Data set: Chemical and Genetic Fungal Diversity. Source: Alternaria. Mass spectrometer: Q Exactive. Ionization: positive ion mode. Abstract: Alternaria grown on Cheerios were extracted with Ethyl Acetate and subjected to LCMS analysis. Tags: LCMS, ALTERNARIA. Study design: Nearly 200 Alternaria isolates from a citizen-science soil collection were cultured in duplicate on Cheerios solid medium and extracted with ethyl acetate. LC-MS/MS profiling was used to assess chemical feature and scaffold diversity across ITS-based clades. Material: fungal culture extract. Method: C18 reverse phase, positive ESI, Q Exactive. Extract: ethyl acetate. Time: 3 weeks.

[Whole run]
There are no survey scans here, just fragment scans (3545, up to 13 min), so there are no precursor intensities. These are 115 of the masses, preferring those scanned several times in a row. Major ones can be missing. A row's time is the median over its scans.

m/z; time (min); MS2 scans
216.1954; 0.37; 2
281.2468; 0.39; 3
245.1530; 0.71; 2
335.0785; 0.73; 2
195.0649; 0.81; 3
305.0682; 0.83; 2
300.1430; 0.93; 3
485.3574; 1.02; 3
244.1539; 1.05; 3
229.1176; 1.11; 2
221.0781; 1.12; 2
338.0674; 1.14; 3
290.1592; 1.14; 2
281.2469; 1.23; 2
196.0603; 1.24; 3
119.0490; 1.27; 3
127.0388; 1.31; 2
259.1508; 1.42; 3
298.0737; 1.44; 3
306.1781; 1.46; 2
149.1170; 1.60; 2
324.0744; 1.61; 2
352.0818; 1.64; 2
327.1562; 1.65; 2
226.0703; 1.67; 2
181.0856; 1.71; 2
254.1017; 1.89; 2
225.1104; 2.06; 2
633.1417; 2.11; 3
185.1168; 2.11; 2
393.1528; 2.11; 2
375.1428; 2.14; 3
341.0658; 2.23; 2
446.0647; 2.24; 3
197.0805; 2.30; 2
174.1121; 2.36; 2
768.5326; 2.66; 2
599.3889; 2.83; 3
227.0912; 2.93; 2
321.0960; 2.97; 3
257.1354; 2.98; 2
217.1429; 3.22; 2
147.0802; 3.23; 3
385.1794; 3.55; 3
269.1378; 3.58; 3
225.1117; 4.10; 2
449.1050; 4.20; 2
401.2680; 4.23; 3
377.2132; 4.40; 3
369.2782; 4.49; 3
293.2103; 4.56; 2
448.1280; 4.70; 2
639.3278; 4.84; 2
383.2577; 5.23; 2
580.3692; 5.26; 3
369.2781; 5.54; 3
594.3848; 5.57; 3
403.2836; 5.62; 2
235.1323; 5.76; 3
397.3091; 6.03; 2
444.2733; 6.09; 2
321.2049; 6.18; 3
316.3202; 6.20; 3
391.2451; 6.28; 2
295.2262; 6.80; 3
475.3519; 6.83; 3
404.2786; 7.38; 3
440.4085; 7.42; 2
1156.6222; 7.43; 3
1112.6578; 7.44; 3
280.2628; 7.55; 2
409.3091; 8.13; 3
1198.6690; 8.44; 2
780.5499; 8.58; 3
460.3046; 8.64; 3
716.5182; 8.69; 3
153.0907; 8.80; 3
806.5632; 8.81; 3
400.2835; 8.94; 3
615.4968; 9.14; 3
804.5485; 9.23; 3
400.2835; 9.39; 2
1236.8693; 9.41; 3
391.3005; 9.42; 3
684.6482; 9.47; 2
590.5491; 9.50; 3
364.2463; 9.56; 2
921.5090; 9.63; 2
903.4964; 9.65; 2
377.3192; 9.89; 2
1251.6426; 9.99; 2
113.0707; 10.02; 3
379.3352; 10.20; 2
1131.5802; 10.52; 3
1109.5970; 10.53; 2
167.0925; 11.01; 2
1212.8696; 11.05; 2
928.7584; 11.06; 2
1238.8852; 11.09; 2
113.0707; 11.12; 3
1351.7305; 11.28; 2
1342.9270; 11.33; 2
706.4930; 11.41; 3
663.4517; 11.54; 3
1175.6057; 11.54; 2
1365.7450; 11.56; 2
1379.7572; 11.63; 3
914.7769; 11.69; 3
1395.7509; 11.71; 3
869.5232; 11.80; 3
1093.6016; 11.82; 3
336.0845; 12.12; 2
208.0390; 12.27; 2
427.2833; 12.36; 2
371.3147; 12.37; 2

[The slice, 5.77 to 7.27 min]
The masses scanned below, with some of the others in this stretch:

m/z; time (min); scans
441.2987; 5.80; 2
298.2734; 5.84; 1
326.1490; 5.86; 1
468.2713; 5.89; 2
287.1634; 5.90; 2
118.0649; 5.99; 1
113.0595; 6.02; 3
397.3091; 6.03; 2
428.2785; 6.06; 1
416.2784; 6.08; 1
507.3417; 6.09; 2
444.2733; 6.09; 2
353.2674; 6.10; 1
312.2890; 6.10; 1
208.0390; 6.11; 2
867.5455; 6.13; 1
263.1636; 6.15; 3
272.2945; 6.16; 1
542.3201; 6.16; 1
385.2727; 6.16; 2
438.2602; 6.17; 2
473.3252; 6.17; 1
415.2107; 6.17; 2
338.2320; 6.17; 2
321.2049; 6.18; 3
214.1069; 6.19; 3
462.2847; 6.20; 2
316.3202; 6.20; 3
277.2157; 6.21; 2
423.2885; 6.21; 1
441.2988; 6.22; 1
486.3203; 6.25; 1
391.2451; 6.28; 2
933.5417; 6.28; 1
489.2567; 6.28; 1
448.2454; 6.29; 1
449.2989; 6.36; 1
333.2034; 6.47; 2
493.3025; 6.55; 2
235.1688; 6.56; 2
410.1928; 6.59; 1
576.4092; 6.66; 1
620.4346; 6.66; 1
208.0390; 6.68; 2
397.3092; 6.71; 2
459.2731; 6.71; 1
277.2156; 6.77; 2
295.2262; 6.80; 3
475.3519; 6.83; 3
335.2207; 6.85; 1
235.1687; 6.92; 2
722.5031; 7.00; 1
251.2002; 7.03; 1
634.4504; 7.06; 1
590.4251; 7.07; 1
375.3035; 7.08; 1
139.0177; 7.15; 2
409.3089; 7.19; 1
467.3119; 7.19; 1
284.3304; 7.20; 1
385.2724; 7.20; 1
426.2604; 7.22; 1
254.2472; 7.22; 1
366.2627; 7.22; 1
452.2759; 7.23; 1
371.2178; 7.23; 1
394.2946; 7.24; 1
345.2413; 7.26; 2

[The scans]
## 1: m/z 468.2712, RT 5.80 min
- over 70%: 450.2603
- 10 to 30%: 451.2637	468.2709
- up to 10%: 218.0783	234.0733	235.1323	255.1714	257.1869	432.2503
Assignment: Ion C26H39NNaO5+, likely [M+Na]+ of C26H39NO5; structure open. Estimated probability 0.88.
Peak assignments: 218.0783 = C10H13NNaO3+ | 234.0733 = C10H13NNaO4+ | 235.1323 = C14H19O3+ | 450.2603 = C26H37NNaO4+ loss of H2O | 468.2709 = precursor

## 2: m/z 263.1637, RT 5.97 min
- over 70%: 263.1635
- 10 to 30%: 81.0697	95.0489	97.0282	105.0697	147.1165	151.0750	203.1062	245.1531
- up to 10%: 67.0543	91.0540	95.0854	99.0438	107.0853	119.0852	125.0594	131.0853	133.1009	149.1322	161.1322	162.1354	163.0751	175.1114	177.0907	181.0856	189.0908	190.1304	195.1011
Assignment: Ion formula C16H23O3+; adduct and structure open. Estimated probability 1.00.
Peak assignments: 67.0543 = C5H7+ | 81.0697 = C6H9+ | 91.0540 = C7H7+ | 95.0489 = C6H7O+ | 95.0854 = C7H11+ | 97.0282 = C5H5O2+ | 99.0438 = C5H7O2+ | 105.0697 = C8H9+ | 107.0853 = C8H11+ | 119.0852 = C9H11+ | 125.0594 = C7H9O2+ | 131.0853 = C10H11+ | 133.1009 = C10H13+ | 147.1165 = C11H15+ | 149.1322 = C11H17+ | 151.0750 = C9H11O2+ | 161.1322 = C12H17+ | 163.0751 = C10H11O2+ | 175.1114 = C12H15O+ loss of C4H8O2 | 177.0907 = C11H13O2+ loss of C5H10O | 181.0856 = C10H13O3+ loss of C6H10 | 189.0908 = C12H13O2+ loss of C4H10O | 195.1011 = C11H15O3+ loss of C5H8 | 203.1062 = C13H15O2+ loss of C3H8O | 245.1531 = C16H21O2+ loss of H2O | 263.1635 = precursor
Ranked candidates for C16H24O4 [M+H-H2O]+: CC1CCCC=CC2CC(O)CC2C(O)C=CC(=O)O1, p=0.28 | none of these, p=0.72

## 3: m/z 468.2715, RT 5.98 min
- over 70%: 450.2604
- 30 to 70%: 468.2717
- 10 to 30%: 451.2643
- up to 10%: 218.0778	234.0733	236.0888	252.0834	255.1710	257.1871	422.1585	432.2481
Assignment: Ion C26H39NNaO5+, likely [M+Na]+ of C26H39NO5; structure open. Estimated probability 0.87.
Peak assignments: 218.0778 = C10H13NNaO3+ | 234.0733 = C10H13NNaO4+ | 450.2604 = C26H37NNaO4+ loss of H2O | 468.2717 = precursor

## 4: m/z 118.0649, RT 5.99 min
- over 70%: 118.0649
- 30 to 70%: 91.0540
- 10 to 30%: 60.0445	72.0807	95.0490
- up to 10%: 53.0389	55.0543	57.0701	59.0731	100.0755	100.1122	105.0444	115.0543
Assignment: Ion formula C8H8N+; adduct and structure open. Estimated probability 1.00.
Peak assignments: 53.0389 = C4H5+ loss of C4H3N | 91.0540 = C7H7+ loss of HCN | 118.0649 = precursor

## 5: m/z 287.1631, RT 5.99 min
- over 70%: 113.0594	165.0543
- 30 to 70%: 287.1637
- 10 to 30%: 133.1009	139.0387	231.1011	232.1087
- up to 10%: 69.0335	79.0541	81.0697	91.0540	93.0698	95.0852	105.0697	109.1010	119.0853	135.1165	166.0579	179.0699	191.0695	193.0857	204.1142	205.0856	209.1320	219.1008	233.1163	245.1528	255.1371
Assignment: Ion formula C18H23O3+; adduct and structure open. Estimated probability 0.99.
Peak assignments: 69.0335 = C4H5O+ | 79.0541 = C6H7+ | 81.0697 = C6H9+ | 91.0540 = C7H7+ | 93.0698 = C7H9+ | 95.0852 = C7H11+ | 105.0697 = C8H9+ | 109.1010 = C8H13+ | 113.0594 = C6H9O2+ | 133.1009 = C10H13+ | 135.1165 = C10H15+ | 139.0387 = C7H7O3+ | 165.0543 = C9H9O3+ | 179.0699 = C10H11O3+ | 191.0695 = C11H11O3+ loss of C7H12 | 193.0857 = C11H13O3+ loss of C7H10 | 205.0856 = C12H13O3+ loss of C6H10 | 209.1320 = C16H17+ loss of C2H6O3 | 219.1008 = C13H15O3+ loss of C5H8 | 231.1011 = C14H15O3+ loss of C4H8 | 232.1087 = C14H16O3+• | 233.1163 = C14H17O3+ loss of C4H6 | 245.1528 = C16H21O2+ loss of C2H2O | 255.1371 = C17H19O2+ loss of CH4O | 287.1637 = precursor

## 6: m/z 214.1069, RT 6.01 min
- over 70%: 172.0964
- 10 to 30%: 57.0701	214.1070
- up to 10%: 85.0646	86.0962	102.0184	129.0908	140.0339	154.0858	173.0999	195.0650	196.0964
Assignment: Ion formula C10H16NO4+; adduct and structure open. Estimated probability 1.00.
Peak assignments: 57.0701 = C4H9+ | 85.0646 = C5H9O+ | 86.0962 = C5H12N+ | 172.0964 = C8H14NO3+ loss of C2H2O | 214.1070 = precursor

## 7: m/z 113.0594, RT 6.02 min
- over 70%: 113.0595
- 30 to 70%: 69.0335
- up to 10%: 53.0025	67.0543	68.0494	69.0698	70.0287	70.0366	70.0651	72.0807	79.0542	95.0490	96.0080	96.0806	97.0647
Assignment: Ion formula C6H9O2+; adduct and structure open. May be an in-source fragment. Estimated probability 1.00.
Peak assignments: 69.0335 = C4H5O+ loss of C2H4O | 69.0698 = C5H9+ loss of CO2 | 113.0595 = precursor

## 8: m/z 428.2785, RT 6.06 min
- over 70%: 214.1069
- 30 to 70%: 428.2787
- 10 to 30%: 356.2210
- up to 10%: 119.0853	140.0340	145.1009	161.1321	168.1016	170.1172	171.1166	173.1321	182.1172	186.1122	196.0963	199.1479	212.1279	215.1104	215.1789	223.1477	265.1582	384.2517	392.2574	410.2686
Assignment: Level 3: related to the [M+H]+ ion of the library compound, CCC(C)c1c(O)c(C(=O)C2C3C(C)CC(C)CC3C=CC2C2(C)OC2C)c(O)n1C, with -H2 (-2.0157 Da). 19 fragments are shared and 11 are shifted. Likely C26H37NO4, observed as [M+H]+. The formula is firmer than the structure.
Peak assignments: 119.0853 = C9H11+ | 140.0340 = C6H6NO3+ | 145.1009 = C11H13+ | 161.1321 = C12H17+ | 168.1016 = C9H14NO2+ | 170.1172 = C9H16NO2+ | 171.1166 = C13H15+ | 182.1172 = C10H16NO2+ | 196.0963 = C10H14NO3+ | 199.1479 = C15H19+ | 214.1069 = C10H16NO4+ | 215.1789 = C16H23+ | 223.1477 = C17H19+ | 356.2210 = C22H30NO3+ loss of C4H8O | 392.2574 = C26H34NO2+ loss of 2 H2O | 410.2686 = C26H36NO3+ loss of H2O | 428.2787 = precursor

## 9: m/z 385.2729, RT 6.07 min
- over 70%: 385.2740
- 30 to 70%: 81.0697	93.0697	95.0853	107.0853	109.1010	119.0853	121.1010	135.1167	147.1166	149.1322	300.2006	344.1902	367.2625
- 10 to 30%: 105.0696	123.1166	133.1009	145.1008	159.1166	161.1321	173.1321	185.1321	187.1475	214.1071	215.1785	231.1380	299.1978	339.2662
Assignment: Ion formula C25H37O3+; adduct and structure open. Estimated probability 1.00.
Peak assignments: 81.0697 = C6H9+ | 93.0697 = C7H9+ | 95.0853 = C7H11+ | 105.0696 = C8H9+ | 107.0853 = C8H11+ | 109.1010 = C8H13+ | 119.0853 = C9H11+ | 121.1010 = C9H13+ | 123.1166 = C9H15+ | 133.1009 = C10H13+ | 135.1167 = C10H15+ | 145.1008 = C11H13+ | 147.1166 = C11H15+ | 149.1322 = C11H17+ | 159.1166 = C12H15+ | 161.1321 = C12H17+ | 173.1321 = C13H17+ | 185.1321 = C14H17+ | 187.1475 = C14H19+ | 215.1785 = C16H23+ | 231.1380 = C15H19O2+ | 339.2662 = C24H35O+ loss of CH2O2 | 367.2625 = C25H35O2+ loss of H2O | 385.2740 = precursor

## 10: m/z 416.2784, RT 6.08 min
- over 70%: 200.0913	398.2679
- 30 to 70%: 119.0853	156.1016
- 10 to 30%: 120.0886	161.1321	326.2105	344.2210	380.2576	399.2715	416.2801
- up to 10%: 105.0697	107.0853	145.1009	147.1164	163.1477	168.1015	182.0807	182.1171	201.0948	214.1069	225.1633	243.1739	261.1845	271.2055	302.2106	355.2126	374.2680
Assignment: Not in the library, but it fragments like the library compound (CCC(C)c1c(O)c(C(=O)C2C3C(C)CC(C)CC3C=CC2C2(C)OC2C)c(O)n1C) offset by -14.0157 = -CH2. 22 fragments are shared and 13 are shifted. Likely C25H37NO4, observed as [M+H]+. Most simply one CH2 fewer (demethylated form or lower homolog), position undetermined. The scaffold is a hypothesis.
Peak assignments: 105.0697 = C8H9+ | 107.0853 = C8H11+ | 119.0853 = C9H11+ | 145.1009 = C11H13+ | 147.1164 = C11H15+ | 156.1016 = C8H14NO2+ | 161.1321 = C12H17+ | 163.1477 = C12H19+ | 168.1015 = C9H14NO2+ | 182.0807 = C9H12NO3+ | 182.1171 = C10H16NO2+ | 200.0913 = C9H14NO4+ | 214.1069 = C10H16NO4+ | 225.1633 = C17H21+ | 243.1739 = C17H23O+ | 261.1845 = C17H25O2+ | 302.2106 = C19H28NO2+ | 326.2105 = C21H28NO2+ loss of C4H10O2 | 344.2210 = C21H30NO3+ loss of C4H8O | 374.2680 = C23H36NO3+ loss of C2H2O | 380.2576 = C25H34NO2+ loss of 2 H2O | 398.2679 = C25H36NO3+ loss of H2O | 416.2801 = precursor

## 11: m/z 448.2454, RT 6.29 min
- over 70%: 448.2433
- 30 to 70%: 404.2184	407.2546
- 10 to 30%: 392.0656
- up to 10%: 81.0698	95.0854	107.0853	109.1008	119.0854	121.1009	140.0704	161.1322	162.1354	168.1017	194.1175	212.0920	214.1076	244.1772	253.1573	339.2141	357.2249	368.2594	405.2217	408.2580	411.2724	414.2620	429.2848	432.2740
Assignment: Fragments with one fitting formula: 161.1322 C12H17+, 140.0704 C7H10NO2+, 121.1009 C9H13+, 119.0854 C9H11+, 109.1008 C8H13+, 107.0853 C8H11+, 95.0854 C7H11+, 81.0698 C6H9+.

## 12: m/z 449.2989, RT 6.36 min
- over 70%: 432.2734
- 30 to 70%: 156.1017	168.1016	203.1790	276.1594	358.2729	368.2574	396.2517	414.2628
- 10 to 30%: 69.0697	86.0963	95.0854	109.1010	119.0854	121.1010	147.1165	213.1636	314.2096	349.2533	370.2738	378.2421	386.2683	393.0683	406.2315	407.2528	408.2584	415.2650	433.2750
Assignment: Best ion formula, uncertain: C25H41N2O5+. Estimated probability 0.71.
Peak assignments: 69.0697 = C5H9+ | 86.0963 = C5H12N+ | 95.0854 = C7H11+ | 109.1010 = C8H13+ | 119.0854 = C9H11+ | 121.1010 = C9H13+ | 147.1165 = C11H15+ | 156.1017 = C8H14NO2+ | 168.1016 = C9H14NO2+ | 203.1790 = C15H23+ | 213.1636 = C16H21+ | 276.1594 = C16H22NO3+ | 314.2096 = C20H28NO2+ | 358.2729 = C23H36NO2+ loss of C2H5NO3 | 368.2574 = C24H34NO2+ | 370.2738 = C24H36NO2+ loss of CH5NO3 | 378.2421 = C25H32NO2+ | 386.2683 = C24H36NO3+ loss of CH5NO2 | 396.2517 = C25H34NO3+ loss of 2 H2O + NH3 | 407.2528 = C22H35N2O5+ loss of C3H6 | 414.2628 = C25H36NO4+ loss of H2O + NH3 | 432.2734 = C25H38NO5+ loss of NH3

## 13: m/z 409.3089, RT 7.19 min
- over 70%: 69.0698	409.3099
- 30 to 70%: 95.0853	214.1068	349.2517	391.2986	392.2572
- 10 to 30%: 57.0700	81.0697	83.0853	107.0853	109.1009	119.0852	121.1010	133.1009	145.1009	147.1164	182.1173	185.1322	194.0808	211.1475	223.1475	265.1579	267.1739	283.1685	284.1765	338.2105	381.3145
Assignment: Ion formula C28H41O2+; adduct and structure open. A better scan would help confirm this. Estimated probability 0.98.
Peak assignments: 57.0700 = C4H9+ | 69.0698 = C5H9+ | 81.0697 = C6H9+ | 83.0853 = C6H11+ | 95.0853 = C7H11+ | 107.0853 = C8H11+ | 109.1009 = C8H13+ | 119.0852 = C9H11+ | 121.1010 = C9H13+ | 133.1009 = C10H13+ | 145.1009 = C11H13+ | 147.1164 = C11H15+ | 185.1322 = C14H17+ | 211.1475 = C16H19+ | 223.1475 = C17H19+ | 265.1579 = C19H21O+ | 267.1739 = C19H23O+ | 283.1685 = C19H23O2+ | 284.1765 = C19H24O2+• | 349.2517 = C25H33O+ loss of C3H8O | 381.3145 = C27H41O+ loss of CO | 391.2986 = C28H39O+ loss of H2O | 409.3099 = precursor

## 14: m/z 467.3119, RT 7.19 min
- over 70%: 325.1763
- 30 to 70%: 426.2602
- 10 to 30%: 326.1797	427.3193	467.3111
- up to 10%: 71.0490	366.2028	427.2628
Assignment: Best ion formula, uncertain: C28H44NaO4+. Estimated probability 0.64.
Peak assignments: 71.0490 = C4H7O+ | 325.1763 = C19H26NaO3+ | 427.3193 = C28H43O3+ loss of HNaO | 467.3111 = precursor

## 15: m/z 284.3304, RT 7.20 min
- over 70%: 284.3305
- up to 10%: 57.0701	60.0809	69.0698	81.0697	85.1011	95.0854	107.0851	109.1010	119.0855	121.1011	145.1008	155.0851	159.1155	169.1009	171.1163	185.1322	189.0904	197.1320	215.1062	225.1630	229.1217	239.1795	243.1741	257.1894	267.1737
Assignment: Ion formula C19H42N+; adduct and structure open.

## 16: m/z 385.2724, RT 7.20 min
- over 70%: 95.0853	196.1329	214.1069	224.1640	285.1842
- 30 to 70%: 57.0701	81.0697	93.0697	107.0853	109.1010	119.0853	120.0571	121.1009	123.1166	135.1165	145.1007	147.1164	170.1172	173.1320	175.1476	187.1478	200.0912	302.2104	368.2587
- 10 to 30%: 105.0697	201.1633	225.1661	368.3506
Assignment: Ion formula C25H37O3+; adduct and structure open. A better scan would help confirm this. Estimated probability 0.92.
Peak assignments: 57.0701 = C4H9+ | 81.0697 = C6H9+ | 93.0697 = C7H9+ | 95.0853 = C7H11+ | 105.0697 = C8H9+ | 107.0853 = C8H11+ | 109.1010 = C8H13+ | 119.0853 = C9H11+ | 120.0571 = C8H8O+• | 121.1009 = C9H13+ | 123.1166 = C9H15+ | 135.1165 = C10H15+ | 145.1007 = C11H13+ | 147.1164 = C11H15+ | 173.1320 = C13H17+ | 175.1476 = C13H19+ | 187.1478 = C14H19+ | 201.1633 = C15H21+ | 285.1842 = C19H25O2+

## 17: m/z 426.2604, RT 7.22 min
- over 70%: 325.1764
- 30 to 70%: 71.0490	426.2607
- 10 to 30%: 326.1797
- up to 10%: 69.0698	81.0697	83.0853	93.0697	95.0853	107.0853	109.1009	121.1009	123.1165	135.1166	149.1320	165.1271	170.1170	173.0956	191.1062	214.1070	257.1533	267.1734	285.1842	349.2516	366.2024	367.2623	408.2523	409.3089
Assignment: Candidate ion formulas, none certain: C19H41NO7P+, score 0.78. If right, neutral C19H40NO7P, [M+H]+. Assuming C19H41NO7P+: assigned product ions: 325.1764 C14H30O6P+, 214.1070 C10H16NO4+, 165.1271 C11H17O+, 123.1165 C9H15+, 95.0853 C7H11+, 71.0490 C4H7O+, 69.0698 C5H9+.

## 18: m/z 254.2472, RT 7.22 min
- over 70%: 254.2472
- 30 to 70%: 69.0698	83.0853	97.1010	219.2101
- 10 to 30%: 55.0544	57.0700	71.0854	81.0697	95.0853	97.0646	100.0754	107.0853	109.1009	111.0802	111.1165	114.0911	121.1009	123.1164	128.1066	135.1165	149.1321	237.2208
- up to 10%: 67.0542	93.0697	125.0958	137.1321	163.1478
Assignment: Ion C16H32NO+, likely [M+H]+ of C16H31NO; structure open. Estimated probability 0.75. Likely class: Fatty Acyls.
Peak assignments: 55.0544 = C4H7+ | 57.0700 = C4H9+ | 67.0542 = C5H7+ | 69.0698 = C5H9+ | 71.0854 = C5H11+ | 81.0697 = C6H9+ | 83.0853 = C6H11+ | 93.0697 = C7H9+ | 95.0853 = C7H11+ | 97.0646 = C6H9O+ | 97.1010 = C7H13+ | 100.0754 = C5H10NO+ | 107.0853 = C8H11+ | 109.1009 = C8H13+ | 111.0802 = C7H11O+ | 111.1165 = C8H15+ | 114.0911 = C6H12NO+ | 121.1009 = C9H13+ | 123.1164 = C9H15+ | 125.0958 = C8H13O+ | 128.1066 = C7H14NO+ | 135.1165 = C10H15+ | 137.1321 = C10H17+ | 219.2101 = C16H27+ loss of H2O + NH3 | 237.2208 = C16H29O+ loss of NH3 | 254.2472 = precursor

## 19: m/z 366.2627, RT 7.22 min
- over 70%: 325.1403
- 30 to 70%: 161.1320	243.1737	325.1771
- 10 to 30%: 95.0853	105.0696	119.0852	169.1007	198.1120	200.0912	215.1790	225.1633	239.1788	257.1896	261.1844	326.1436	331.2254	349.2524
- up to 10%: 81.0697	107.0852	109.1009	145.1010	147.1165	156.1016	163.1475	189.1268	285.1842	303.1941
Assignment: Best ion formula, uncertain: C21H36NO4+. Another ion of the same compound would help confirm this. Much of the strong signal is not assigned to this ion.

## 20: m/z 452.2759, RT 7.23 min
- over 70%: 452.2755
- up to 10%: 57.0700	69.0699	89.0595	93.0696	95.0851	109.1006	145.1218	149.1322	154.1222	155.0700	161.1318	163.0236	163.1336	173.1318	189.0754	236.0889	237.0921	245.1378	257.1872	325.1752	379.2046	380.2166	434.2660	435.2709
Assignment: Likely Antibiotic PF 1052, CCC(C)C1C(=O)C(=C(O)C2C3C(C)CC(C)CC3C=CC2C2(C)OC2C)C(=O)N1C or a close isomer (C26H39NO4, [M+Na]+). Estimated probability 0.76.
Peak assignments: 57.0700 = C4H9+ | 69.0699 = C5H9+ | 93.0696 = C7H9+ | 95.0851 = C7H11+ | 109.1006 = C8H13+ | 145.1218 = C8H17O2+ | 149.1322 = C11H17+ | 154.1222 = C9H16NO+ | 155.0700 = C8H11O3+ | 161.1318 = C12H17+ | 173.1318 = C13H17+ | 189.0754 = C9H12NNaO2+• | 236.0889 = C10H15NNaO4+ | 245.1378 = C13H20NNaO2+• | 257.1872 = C16H26NaO+ | 434.2660 = C26H37NNaO3+ loss of H2O | 452.2755 = precursor
Ranked candidates for C26H39NO4 [M+Na]+: Antibiotic PF 1052, CCC(C)C1C(=O)C(=C(O)C2C3C(C)CC(C)CC3C=CC2C2(C)OC2C)C(=O)N1C, p=0.39 | C=C(C(C)O)C1C=CC2CC(C)CC(C)C2C1C(O)=C1C(=O)C(C(C)CC)N(C)C1=O, p=0.04 | Myceliothermophin F, CC=C(C)C1C(C)=CC2(C)CC(C)(O)CCC2C1C(=O)C1=CC(O)(CC(C)C)NC1=O, p=0.03 | none of these, p=0.54

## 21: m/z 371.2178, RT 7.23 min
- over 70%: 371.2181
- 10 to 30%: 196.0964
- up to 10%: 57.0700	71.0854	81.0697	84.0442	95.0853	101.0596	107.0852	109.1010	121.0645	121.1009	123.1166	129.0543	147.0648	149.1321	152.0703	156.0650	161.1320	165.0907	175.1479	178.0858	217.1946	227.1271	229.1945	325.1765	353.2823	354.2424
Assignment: Best ion formula, uncertain: C21H32NaO4+. A better scan would help confirm this. Estimated probability 0.73.
Peak assignments: 57.0700 = C4H9+ | 71.0854 = C5H11+ | 81.0697 = C6H9+ | 95.0853 = C7H11+ | 101.0596 = C5H9O2+ | 107.0852 = C8H11+ | 109.1010 = C8H13+ | 121.0645 = C8H9O+ | 121.1009 = C9H13+ | 123.1166 = C9H15+ | 129.0543 = C6H9O3+ | 147.0648 = C6H11O4+ | 149.1321 = C11H17+ | 161.1320 = C12H17+ | 165.0907 = C10H13O2+ | 175.1479 = C13H19+ | 217.1946 = C16H25+ | 227.1271 = C12H19O4+ | 229.1945 = C17H25+ | 325.1765 = C19H26NaO3+ loss of C2H6O | 371.2181 = precursor

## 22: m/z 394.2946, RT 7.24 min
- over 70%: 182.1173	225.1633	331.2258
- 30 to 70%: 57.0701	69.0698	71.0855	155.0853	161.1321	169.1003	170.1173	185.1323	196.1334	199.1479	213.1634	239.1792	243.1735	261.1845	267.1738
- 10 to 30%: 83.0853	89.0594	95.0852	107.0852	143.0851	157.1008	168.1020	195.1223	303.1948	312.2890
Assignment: Ion formula C23H40NO4+; adduct and structure open. A better scan would help confirm this. Estimated probability 0.94.
Peak assignments: 57.0701 = C4H9+ | 69.0698 = C5H9+ | 71.0855 = C5H11+ | 83.0853 = C6H11+ | 95.0852 = C7H11+ | 107.0852 = C8H11+ | 143.0851 = C11H11+ | 155.0853 = C12H11+ | 157.1008 = C12H13+ | 161.1321 = C12H17+ | 168.1020 = C9H14NO2+ | 169.1003 = C13H13+ | 170.1173 = C9H16NO2+ | 182.1173 = C10H16NO2+ | 185.1323 = C14H17+ | 196.1334 = C11H18NO2+ | 199.1479 = C15H19+ | 213.1634 = C16H21+ | 261.1845 = C17H25O2+ | 312.2890 = C19H38NO2+ loss of C4H2O2 | 331.2258 = C21H31O3+

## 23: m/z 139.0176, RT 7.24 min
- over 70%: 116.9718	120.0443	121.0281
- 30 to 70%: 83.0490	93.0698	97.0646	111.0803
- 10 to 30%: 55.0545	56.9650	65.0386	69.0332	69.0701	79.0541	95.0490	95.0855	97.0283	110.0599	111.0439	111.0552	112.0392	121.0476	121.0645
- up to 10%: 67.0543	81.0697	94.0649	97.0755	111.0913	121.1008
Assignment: Fragments with one fitting formula: 65.0386 C5H5+, 55.0545 C4H7+.

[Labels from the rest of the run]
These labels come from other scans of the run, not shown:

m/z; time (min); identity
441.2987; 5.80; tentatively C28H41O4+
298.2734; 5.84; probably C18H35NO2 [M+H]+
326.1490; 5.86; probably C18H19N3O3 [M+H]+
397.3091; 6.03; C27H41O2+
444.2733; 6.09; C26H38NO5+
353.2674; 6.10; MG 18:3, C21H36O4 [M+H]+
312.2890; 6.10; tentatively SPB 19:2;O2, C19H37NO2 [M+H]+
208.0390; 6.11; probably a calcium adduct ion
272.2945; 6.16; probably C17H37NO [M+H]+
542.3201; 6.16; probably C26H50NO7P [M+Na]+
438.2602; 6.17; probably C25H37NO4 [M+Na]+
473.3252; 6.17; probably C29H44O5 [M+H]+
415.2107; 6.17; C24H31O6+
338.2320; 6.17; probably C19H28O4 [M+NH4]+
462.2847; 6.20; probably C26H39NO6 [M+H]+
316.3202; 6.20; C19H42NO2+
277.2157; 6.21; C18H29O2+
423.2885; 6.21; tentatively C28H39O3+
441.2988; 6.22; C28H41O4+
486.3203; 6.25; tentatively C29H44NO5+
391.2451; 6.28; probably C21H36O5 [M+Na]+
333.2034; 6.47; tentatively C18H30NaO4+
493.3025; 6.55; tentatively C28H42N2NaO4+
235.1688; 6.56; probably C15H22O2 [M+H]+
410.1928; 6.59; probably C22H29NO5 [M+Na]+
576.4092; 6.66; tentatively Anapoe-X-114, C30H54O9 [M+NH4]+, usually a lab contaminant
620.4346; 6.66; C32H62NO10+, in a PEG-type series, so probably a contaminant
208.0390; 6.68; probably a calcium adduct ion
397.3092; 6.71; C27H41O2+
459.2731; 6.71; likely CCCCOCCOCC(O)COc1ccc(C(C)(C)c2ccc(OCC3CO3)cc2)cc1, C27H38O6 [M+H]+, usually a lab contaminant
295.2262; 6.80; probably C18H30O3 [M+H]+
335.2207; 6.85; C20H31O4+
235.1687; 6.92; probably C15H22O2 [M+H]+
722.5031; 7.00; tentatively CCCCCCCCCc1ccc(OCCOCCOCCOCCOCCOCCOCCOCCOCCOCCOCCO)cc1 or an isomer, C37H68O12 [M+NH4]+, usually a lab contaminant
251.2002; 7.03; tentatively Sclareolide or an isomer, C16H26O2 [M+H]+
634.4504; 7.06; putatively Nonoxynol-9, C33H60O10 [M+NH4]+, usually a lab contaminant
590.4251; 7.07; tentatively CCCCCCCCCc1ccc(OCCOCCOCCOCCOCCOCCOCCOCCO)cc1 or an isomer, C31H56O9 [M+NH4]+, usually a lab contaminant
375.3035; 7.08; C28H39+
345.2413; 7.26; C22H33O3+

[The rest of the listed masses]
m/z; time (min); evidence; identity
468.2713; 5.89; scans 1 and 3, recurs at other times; probably C26H39NO5 [M+Na]+ (perhaps background, or a peak's tail)
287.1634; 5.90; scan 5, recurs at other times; C18H23O3+ (perhaps background, or a peak's tail)
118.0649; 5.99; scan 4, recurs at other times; C8H8N+ (perhaps background, or a peak's tail)
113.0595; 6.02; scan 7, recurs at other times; C6H9O2+ (perhaps background, or a peak's tail)
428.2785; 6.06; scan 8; probably C26H37NO4 [M+H]+
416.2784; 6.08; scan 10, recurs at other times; probably C25H37NO4 [M+H]+ (perhaps background, or a peak's tail)
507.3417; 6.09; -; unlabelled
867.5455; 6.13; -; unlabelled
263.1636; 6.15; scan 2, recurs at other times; C16H23O3+ (perhaps background, or a peak's tail)
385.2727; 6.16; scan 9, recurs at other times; C25H37O3+ (perhaps background, or a peak's tail)
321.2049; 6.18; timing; probably [M+H]+ of the molecule that gives 338.2320 (C19H28O4)
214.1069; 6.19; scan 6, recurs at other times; C10H16NO4+ (perhaps background, or a peak's tail)
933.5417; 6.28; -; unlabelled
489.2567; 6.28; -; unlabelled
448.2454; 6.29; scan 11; unlabelled
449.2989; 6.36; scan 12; tentatively C25H41N2O5+
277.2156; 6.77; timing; probably [M+H-H2O]+ of the molecule that gives 295.2262 (C18H30O3)
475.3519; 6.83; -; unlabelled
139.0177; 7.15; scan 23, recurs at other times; unlabelled (perhaps background, or a peak's tail)
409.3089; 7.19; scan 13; probably C28H41O2+
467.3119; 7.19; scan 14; tentatively C28H44NaO4+
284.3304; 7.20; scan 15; probably C19H42N+
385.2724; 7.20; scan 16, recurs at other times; probably C25H37O3+ (perhaps background, or a peak's tail)
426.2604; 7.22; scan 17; unlabelled
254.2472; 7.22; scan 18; probably C16H31NO [M+H]+
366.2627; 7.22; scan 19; tentatively C21H36NO4+ (the spectrum may be mixed)
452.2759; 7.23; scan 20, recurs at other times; likely Antibiotic PF 1052 or an isomer, C26H39NO4 [M+Na]+ (perhaps background, or a peak's tail)
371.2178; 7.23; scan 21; tentatively C21H32NaO4+
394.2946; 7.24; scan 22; probably C23H40NO4+

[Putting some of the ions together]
- At 6.17 min, 2 masses probably come from one molecule, C19H28O4: 338.2320 [M+NH4]+ and 321.2049 [M+H]+.
- At 6.80 min, 2 masses probably come from one molecule, C18H30O3: 295.2262 [M+H]+ and 277.2156 [M+H-H2O]+.